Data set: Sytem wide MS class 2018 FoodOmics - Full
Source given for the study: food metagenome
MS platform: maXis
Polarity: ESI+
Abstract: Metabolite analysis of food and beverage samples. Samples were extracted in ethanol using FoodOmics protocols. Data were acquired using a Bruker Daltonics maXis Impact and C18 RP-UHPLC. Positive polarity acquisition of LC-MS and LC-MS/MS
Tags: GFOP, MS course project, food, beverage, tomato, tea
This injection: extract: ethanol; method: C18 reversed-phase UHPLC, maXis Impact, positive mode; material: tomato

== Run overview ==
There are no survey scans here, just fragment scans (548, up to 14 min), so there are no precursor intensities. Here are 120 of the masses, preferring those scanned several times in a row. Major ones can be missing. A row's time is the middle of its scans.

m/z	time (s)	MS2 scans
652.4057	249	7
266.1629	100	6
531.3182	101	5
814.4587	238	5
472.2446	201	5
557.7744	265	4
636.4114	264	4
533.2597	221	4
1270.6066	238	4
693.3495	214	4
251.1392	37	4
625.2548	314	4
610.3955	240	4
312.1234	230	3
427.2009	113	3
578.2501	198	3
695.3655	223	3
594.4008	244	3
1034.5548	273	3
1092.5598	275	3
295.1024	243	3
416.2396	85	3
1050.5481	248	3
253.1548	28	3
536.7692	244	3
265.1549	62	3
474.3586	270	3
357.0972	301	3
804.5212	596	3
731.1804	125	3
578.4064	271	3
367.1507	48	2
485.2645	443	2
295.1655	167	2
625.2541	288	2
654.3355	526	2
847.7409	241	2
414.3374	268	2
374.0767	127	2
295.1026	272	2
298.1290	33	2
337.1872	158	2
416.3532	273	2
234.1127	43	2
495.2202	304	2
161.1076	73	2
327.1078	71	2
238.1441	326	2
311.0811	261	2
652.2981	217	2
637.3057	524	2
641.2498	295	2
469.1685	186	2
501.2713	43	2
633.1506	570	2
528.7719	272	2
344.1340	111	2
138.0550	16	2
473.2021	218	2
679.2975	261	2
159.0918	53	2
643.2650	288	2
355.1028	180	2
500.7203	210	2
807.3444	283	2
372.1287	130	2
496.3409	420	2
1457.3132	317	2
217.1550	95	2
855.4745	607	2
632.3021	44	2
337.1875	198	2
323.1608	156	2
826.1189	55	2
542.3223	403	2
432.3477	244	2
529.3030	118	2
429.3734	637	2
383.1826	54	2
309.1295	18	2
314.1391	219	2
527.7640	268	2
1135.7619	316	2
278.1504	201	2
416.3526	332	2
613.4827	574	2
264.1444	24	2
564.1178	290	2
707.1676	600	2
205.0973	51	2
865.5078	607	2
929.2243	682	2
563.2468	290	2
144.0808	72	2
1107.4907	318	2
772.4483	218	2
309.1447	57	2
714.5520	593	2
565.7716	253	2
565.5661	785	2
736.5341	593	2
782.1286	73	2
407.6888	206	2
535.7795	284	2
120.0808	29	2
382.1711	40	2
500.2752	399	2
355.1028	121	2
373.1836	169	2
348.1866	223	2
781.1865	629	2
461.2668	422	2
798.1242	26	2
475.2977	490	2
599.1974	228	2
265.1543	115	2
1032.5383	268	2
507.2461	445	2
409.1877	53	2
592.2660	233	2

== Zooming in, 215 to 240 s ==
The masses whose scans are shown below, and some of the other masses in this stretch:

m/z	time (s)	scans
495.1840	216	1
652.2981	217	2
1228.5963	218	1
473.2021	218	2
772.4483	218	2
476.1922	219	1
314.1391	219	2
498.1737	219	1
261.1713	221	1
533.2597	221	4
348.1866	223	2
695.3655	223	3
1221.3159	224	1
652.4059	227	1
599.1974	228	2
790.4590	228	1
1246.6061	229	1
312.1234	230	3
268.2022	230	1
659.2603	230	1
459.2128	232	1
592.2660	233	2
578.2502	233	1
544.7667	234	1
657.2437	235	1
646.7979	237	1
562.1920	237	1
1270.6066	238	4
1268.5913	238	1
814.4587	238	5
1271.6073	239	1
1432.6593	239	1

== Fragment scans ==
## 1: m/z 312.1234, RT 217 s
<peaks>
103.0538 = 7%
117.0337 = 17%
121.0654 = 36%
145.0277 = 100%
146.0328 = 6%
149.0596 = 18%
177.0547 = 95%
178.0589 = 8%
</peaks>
Composition C18H18NO4+; not identified further. (p = 1.00).
Assigned peaks: 103.0538 C8H7+; 117.0337 C8H5O+; 121.0654 C8H9O+; 145.0277 C9H5O2+; 149.0596 C9H9O2+; 177.0547 C10H9O3+

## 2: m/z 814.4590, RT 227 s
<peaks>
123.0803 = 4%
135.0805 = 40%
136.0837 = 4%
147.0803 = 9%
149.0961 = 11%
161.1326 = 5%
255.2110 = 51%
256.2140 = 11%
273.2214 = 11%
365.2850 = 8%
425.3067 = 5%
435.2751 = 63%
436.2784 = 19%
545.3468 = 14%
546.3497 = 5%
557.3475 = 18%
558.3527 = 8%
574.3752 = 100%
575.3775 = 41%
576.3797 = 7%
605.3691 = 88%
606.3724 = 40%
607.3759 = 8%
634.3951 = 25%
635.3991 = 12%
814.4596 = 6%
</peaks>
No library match. No formula scored well. Losses from the precursor: C6H12O6 to 634.3951. Small ions: 149.0961 C10H13O+, 135.0805 C9H11O+.

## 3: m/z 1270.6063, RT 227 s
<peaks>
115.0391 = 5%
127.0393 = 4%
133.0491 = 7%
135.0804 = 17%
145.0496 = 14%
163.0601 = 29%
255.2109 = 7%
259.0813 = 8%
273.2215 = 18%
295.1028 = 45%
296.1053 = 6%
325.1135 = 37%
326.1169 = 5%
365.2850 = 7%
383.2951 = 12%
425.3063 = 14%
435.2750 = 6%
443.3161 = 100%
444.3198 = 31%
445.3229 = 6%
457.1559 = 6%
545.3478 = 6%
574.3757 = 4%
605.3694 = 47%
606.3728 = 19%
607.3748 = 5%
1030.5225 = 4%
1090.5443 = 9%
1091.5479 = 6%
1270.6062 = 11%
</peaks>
Composition C58H96NO29+; not identified further. (p = 0.95).
Assigned peaks: 115.0391 C5H7O3+; 127.0393 C6H7O3+; 133.0491 C5H9O4+; 135.0804 C9H11O+; 145.0496 C6H9O4+; 163.0601 C6H11O5+; 255.2109 C19H27+; 259.0813 C11H15O7+; 273.2215 C19H29O+; 295.1028 C11H19O9+; 325.1135 C12H21O10+; 365.2850 C26H37O+; 383.2951 C26H39O2+; 425.3063 C28H41O3+; 435.2750 C25H39O6+; 443.3161 C28H43O4+; 457.1559 C17H29O14+; 1030.5225 C50H80NO21+; 1090.5443 C52H84NO23+; 1091.5479 C49H87O26+; 1270.6062 C58H96NO29+ (precursor)

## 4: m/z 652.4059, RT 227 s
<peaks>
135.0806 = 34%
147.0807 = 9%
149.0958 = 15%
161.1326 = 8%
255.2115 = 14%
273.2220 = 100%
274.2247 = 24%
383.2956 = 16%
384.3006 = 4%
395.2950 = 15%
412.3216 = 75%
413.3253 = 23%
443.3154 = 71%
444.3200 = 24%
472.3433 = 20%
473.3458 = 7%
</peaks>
Tentative composition C35H58NO10+. (p = 0.59).
Assigned peaks: 135.0806 C9H11O+; 147.0807 C10H11O+; 149.0958 C10H13O+; 161.1326 C12H17+; 255.2115 C19H27+; 273.2220 C19H29O+; 383.2956 C26H39O2+; 395.2950 C27H39O2+; 412.3216 C27H42NO2+; 443.3154 C28H43O4+; 472.3433 C29H46NO4+

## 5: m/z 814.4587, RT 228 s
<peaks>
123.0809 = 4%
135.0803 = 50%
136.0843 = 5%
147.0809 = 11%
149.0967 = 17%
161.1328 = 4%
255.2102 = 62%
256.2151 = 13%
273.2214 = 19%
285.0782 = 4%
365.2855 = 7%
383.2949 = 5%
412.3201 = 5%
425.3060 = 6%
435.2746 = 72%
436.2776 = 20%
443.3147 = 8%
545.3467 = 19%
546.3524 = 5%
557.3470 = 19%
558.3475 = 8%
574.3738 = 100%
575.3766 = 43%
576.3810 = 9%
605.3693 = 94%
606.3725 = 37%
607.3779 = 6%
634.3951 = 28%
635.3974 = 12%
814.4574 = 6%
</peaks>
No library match. No formula scored well. Losses from the precursor: C6H12O6 to 634.3951. Small ions: 149.0967 C10H13O+, 135.0803 C9H11O+.

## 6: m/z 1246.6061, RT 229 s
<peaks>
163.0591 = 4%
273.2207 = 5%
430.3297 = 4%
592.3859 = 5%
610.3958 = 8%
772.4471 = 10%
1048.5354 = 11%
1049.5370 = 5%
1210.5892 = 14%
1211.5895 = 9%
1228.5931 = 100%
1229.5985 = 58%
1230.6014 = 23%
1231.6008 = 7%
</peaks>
Tentative composition C56H96NO29+. This ion alone may not settle the call. (p = 0.58).
Assigned peaks: 273.2207 C19H29O+; 772.4471 C39H66NO14+; 1210.5892 C56H92NO27+ loss of 2 H2O; 1228.5931 C56H94NO28+ loss of H2O

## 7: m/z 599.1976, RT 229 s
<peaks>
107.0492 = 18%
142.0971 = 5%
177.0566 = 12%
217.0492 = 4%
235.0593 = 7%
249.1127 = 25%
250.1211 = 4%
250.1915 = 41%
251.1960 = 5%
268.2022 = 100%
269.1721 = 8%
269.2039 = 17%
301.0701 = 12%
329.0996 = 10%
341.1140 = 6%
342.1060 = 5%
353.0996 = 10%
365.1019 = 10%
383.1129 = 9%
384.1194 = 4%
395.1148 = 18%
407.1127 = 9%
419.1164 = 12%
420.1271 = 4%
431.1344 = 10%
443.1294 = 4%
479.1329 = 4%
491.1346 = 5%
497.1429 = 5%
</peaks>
Composition C27H35O15+; not identified further. A better scan would help confirm this.

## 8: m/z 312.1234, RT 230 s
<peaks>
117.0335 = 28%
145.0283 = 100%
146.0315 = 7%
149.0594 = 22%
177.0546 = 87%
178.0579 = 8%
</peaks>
Composition C18H18NO4+; not identified further. (p = 1.00).
Assigned peaks: 117.0335 C8H5O+; 145.0283 C9H5O2+; 149.0594 C9H9O2+; 177.0546 C10H9O3+

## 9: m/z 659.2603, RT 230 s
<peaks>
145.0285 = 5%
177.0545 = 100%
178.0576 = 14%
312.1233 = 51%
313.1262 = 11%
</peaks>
Composition C36H39N2O10+; not identified further. (p = 0.94).
Assigned peaks: 145.0285 C9H5O2+; 177.0545 C10H9O3+; 312.1233 C18H18NO4+

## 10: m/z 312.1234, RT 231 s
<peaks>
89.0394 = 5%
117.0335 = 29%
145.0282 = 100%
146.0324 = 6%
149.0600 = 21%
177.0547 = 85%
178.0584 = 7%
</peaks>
Composition C18H18NO4+; not identified further. (p = 1.00).
Assigned peaks: 89.0394 C7H5+; 117.0335 C8H5O+; 145.0282 C9H5O2+; 149.0600 C9H9O2+; 177.0547 C10H9O3+

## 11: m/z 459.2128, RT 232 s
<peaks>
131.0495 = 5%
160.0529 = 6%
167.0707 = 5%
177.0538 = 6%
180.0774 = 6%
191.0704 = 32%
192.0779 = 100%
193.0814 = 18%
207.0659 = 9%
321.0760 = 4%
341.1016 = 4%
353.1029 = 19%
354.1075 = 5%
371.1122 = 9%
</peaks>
Tentative composition C24H31N2O7+. (p = 0.69).
Assigned peaks: 131.0495 C9H7O+; 167.0707 C9H11O3+; 177.0538 C10H9O3+; 191.0704 C11H11O3+; 192.0779 C11H12O3+•; 207.0659 C11H11O4+; 341.1016 C19H17O6+; 371.1122 C20H19O7+ loss of C4H12N2

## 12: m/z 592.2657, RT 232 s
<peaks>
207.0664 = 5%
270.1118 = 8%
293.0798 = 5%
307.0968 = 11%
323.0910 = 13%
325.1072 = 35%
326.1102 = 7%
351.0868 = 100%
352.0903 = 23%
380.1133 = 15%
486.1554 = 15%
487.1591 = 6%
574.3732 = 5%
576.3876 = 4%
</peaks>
Likely formula C32H37N3O8 ([M+H]+, ion C32H38N3O8+). (p = 0.86).
Structure candidates for C32H37N3O8 [M+H]+, most likely first: COc1cc(C2Oc3c(OC)cc(C=CC(=O)NCCCCN)cc3C2C(=O)NCC(O)c2ccc(O)cc2)ccc1O (in silico), p=13%; something else, p=87%
Assigned peaks: 270.1118 C16H16NO3+; 307.0968 C19H15O4+; 323.0910 C19H15O5+; 325.1072 C19H17O5+; 351.0868 C20H15O6+; 380.1133 C21H18NO6+

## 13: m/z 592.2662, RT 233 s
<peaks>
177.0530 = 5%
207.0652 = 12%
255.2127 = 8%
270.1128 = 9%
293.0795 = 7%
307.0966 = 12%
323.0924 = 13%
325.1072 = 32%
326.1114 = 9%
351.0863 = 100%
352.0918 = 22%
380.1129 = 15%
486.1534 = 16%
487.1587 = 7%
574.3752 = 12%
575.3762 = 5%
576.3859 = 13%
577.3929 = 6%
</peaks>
Likely formula C32H37N3O8 ([M+H]+, ion C32H38N3O8+). (p = 0.84).
Structure candidates for C32H37N3O8 [M+H]+, most likely first: COc1cc(C2Oc3c(OC)cc(C=CC(=O)NCCCCN)cc3C2C(=O)NCC(O)c2ccc(O)cc2)ccc1O (in silico), p=13%; something else, p=87%
Assigned peaks: 207.0652 C11H11O4+; 270.1128 C16H16NO3+; 307.0966 C19H15O4+; 323.0924 C19H15O5+; 325.1072 C19H17O5+; 351.0863 C20H15O6+; 380.1129 C21H18NO6+

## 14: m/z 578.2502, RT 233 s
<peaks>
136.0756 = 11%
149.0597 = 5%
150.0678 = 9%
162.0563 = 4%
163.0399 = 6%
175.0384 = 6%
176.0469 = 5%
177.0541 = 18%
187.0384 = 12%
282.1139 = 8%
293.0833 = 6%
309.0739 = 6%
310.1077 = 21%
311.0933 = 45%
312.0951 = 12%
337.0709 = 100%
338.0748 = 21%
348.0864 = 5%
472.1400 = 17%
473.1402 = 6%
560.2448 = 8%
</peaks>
Likely formula C31H35N3O8 ([M+H]+, ion C31H36N3O8+). (p = 0.73).
Assigned peaks: 136.0756 C8H10NO+; 149.0597 C9H9O2+; 163.0399 C9H7O3+; 175.0384 C10H7O3+; 177.0541 C10H9O3+; 187.0384 C11H7O3+; 310.1077 C18H16NO4+; 311.0933 C21H13NO2+•; 337.0709 C19H13O6+; 348.0864 C20H14NO5+

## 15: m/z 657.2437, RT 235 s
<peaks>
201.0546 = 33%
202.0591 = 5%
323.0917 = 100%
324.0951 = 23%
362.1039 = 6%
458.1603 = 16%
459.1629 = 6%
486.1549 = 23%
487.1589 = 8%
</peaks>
Likely formula C36H36N2O10 ([M+H]+, ion C36H37N2O10+). (p = 0.96).
Structure candidates for C36H36N2O10 [M+H]+, most likely first: COc1cc(C2c3cc(O)c(OC)cc3C=C(C(=O)NCC(O)c3ccc(O)cc3)C2C(=O)NCC(O)c2ccc(O)cc2)ccc1O (in silico), p=9%; COc1cc(C2Oc3c(OC)cc(C=CC(=O)NCC(O)c4ccc(O)cc4)cc3C2C(=O)NCC(O)c2ccc(O)cc2)ccc1O (in silico), p=4%; something else, p=87%
Assigned peaks: 201.0546 C12H9O3+; 323.0917 C19H15O5+; 458.1603 C27H24NO6+; 486.1549 C28H24NO7+

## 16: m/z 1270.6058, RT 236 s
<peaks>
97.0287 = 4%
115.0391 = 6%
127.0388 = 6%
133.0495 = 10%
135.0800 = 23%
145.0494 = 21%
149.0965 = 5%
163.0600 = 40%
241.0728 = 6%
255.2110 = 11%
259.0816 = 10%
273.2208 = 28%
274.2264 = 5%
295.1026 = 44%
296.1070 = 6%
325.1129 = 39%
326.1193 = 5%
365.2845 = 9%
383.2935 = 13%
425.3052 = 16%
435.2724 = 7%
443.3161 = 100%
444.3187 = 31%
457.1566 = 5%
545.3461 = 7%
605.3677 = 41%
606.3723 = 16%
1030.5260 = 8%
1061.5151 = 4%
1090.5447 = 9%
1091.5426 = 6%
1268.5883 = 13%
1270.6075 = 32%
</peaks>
Composition C58H96NO29+; not identified further. (p = 0.95).
Assigned peaks: 97.0287 C5H5O2+; 115.0391 C5H7O3+; 127.0388 C6H7O3+; 133.0495 C5H9O4+; 135.0800 C9H11O+; 145.0494 C6H9O4+; 149.0965 C10H13O+; 163.0600 C6H11O5+; 255.2110 C19H27+; 259.0816 C11H15O7+; 273.2208 C19H29O+; 295.1026 C11H19O9+; 325.1129 C12H21O10+; 365.2845 C26H37O+; 383.2935 C26H39O2+; 425.3052 C28H41O3+; 443.3161 C28H43O4+; 457.1566 C17H29O14+; 1061.5151 C51H81O23+; 1090.5447 C52H84NO23+; 1091.5426 C56H83O21+; 1270.6075 C58H96NO29+ (precursor)

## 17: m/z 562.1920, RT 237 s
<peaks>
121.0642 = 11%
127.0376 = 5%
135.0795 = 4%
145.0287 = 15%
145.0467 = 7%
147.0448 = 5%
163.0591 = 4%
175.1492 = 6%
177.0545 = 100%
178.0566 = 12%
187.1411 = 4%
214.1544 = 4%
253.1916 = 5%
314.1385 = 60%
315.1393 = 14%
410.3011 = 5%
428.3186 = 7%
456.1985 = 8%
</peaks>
Likely formula C27H31NO12 ([M+H]+, ion C27H32NO12+). (p = 0.94). Likely class: Organooxygen compounds.
Assigned peaks: 121.0642 C8H9O+; 145.0287 C9H5O2+; 147.0448 C9H7O2+; 177.0545 C10H9O3+; 314.1385 C18H20NO4+

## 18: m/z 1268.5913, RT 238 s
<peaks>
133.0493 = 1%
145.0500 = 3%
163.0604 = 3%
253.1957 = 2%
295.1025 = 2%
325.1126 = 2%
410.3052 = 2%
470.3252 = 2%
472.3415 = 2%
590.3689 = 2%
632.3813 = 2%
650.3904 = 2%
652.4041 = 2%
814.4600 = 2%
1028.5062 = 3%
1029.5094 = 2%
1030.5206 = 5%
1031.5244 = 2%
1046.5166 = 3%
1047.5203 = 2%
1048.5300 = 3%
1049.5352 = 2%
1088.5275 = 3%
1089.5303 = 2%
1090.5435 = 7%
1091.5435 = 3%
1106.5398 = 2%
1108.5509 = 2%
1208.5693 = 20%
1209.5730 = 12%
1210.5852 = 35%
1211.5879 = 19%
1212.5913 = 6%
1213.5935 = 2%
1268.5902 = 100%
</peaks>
Likely formula C58H93NO29 ([M+H]+, ion C58H94NO29+). (p = 0.86).
Assigned peaks: 133.0493 C5H9O4+; 145.0500 C6H9O4+; 163.0604 C6H11O5+; 253.1957 C19H25+; 295.1025 C11H19O9+; 325.1126 C12H21O10+; 410.3052 C27H40NO2+; 470.3252 C29H44NO4+; 472.3415 C29H46NO4+; 814.4600 C41H68NO15+; 1028.5062 C50H78NO21+; 1029.5094 C47H81O24+; 1030.5206 C50H80NO21+; 1046.5166 C50H80NO22+; 1047.5203 C47H83O25+; 1049.5352 C47H85O25+; 1088.5275 C52H82NO23+; 1090.5435 C52H84NO23+; 1091.5435 C56H83O21+; 1106.5398 C52H84NO24+; 1208.5693 C56H90NO27+ loss of C2H4O2; 1210.5852 C56H92NO27+ loss of C2H2O2; 1268.5902 C58H94NO29+ (precursor)

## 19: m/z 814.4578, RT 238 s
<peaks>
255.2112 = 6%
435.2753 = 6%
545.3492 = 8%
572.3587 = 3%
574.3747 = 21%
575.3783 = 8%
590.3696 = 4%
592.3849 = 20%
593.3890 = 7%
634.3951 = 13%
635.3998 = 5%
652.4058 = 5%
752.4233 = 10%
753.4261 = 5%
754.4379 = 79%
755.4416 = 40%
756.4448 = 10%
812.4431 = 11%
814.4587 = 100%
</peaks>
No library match. No formula scored well. Losses from the precursor: C2H4O2 to 754.4379, C6H12O6 to 634.3951.

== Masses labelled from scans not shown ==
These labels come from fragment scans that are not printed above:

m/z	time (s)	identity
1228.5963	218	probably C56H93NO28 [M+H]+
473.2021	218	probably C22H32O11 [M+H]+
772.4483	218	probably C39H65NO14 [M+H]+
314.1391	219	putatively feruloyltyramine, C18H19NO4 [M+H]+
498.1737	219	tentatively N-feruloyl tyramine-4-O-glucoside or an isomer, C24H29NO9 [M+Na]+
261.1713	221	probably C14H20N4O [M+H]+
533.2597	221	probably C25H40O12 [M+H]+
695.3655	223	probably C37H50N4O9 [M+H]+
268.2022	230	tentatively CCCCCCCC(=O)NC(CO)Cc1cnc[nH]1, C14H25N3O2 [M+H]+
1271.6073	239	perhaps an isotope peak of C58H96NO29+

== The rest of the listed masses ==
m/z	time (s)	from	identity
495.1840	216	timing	probably [M+Na]+ of the molecule that gives 473.2021 (C22H32O11)
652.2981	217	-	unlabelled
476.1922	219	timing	probably [M+H]+ of the molecule that gives 498.1737 (tentatively N-feruloyl tyramine-4-O-glucoside or an isomer)
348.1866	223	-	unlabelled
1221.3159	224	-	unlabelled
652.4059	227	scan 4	tentatively C35H58NO10+
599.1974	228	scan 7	probably C27H35O15+
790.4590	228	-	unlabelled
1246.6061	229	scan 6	tentatively C56H96NO29+
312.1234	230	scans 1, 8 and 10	C18H18NO4+
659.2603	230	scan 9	C36H39N2O10+
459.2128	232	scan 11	tentatively C24H31N2O7+
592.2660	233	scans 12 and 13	probably C32H37N3O8 [M+H]+
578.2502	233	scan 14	probably C31H35N3O8 [M+H]+
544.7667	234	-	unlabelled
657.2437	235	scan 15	probably C36H36N2O10 [M+H]+
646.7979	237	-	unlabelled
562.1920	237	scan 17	probably C27H31NO12 [M+H]+
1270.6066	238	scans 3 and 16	C58H96NO29+
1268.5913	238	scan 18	probably C58H93NO29 [M+H]+
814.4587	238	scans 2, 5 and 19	unlabelled
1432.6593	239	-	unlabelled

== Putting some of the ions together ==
- At 218 s, 2 masses probably come from one molecule, C22H32O11: 473.2021 [M+H]+ and 495.1840 [M+Na]+.
- At 219 s, 2 masses probably come from one molecule, tentatively N-feruloyl tyramine-4-O-glucoside or an isomer (C24H29NO9): 498.1737 [M+Na]+ and 476.1922 [M+H]+.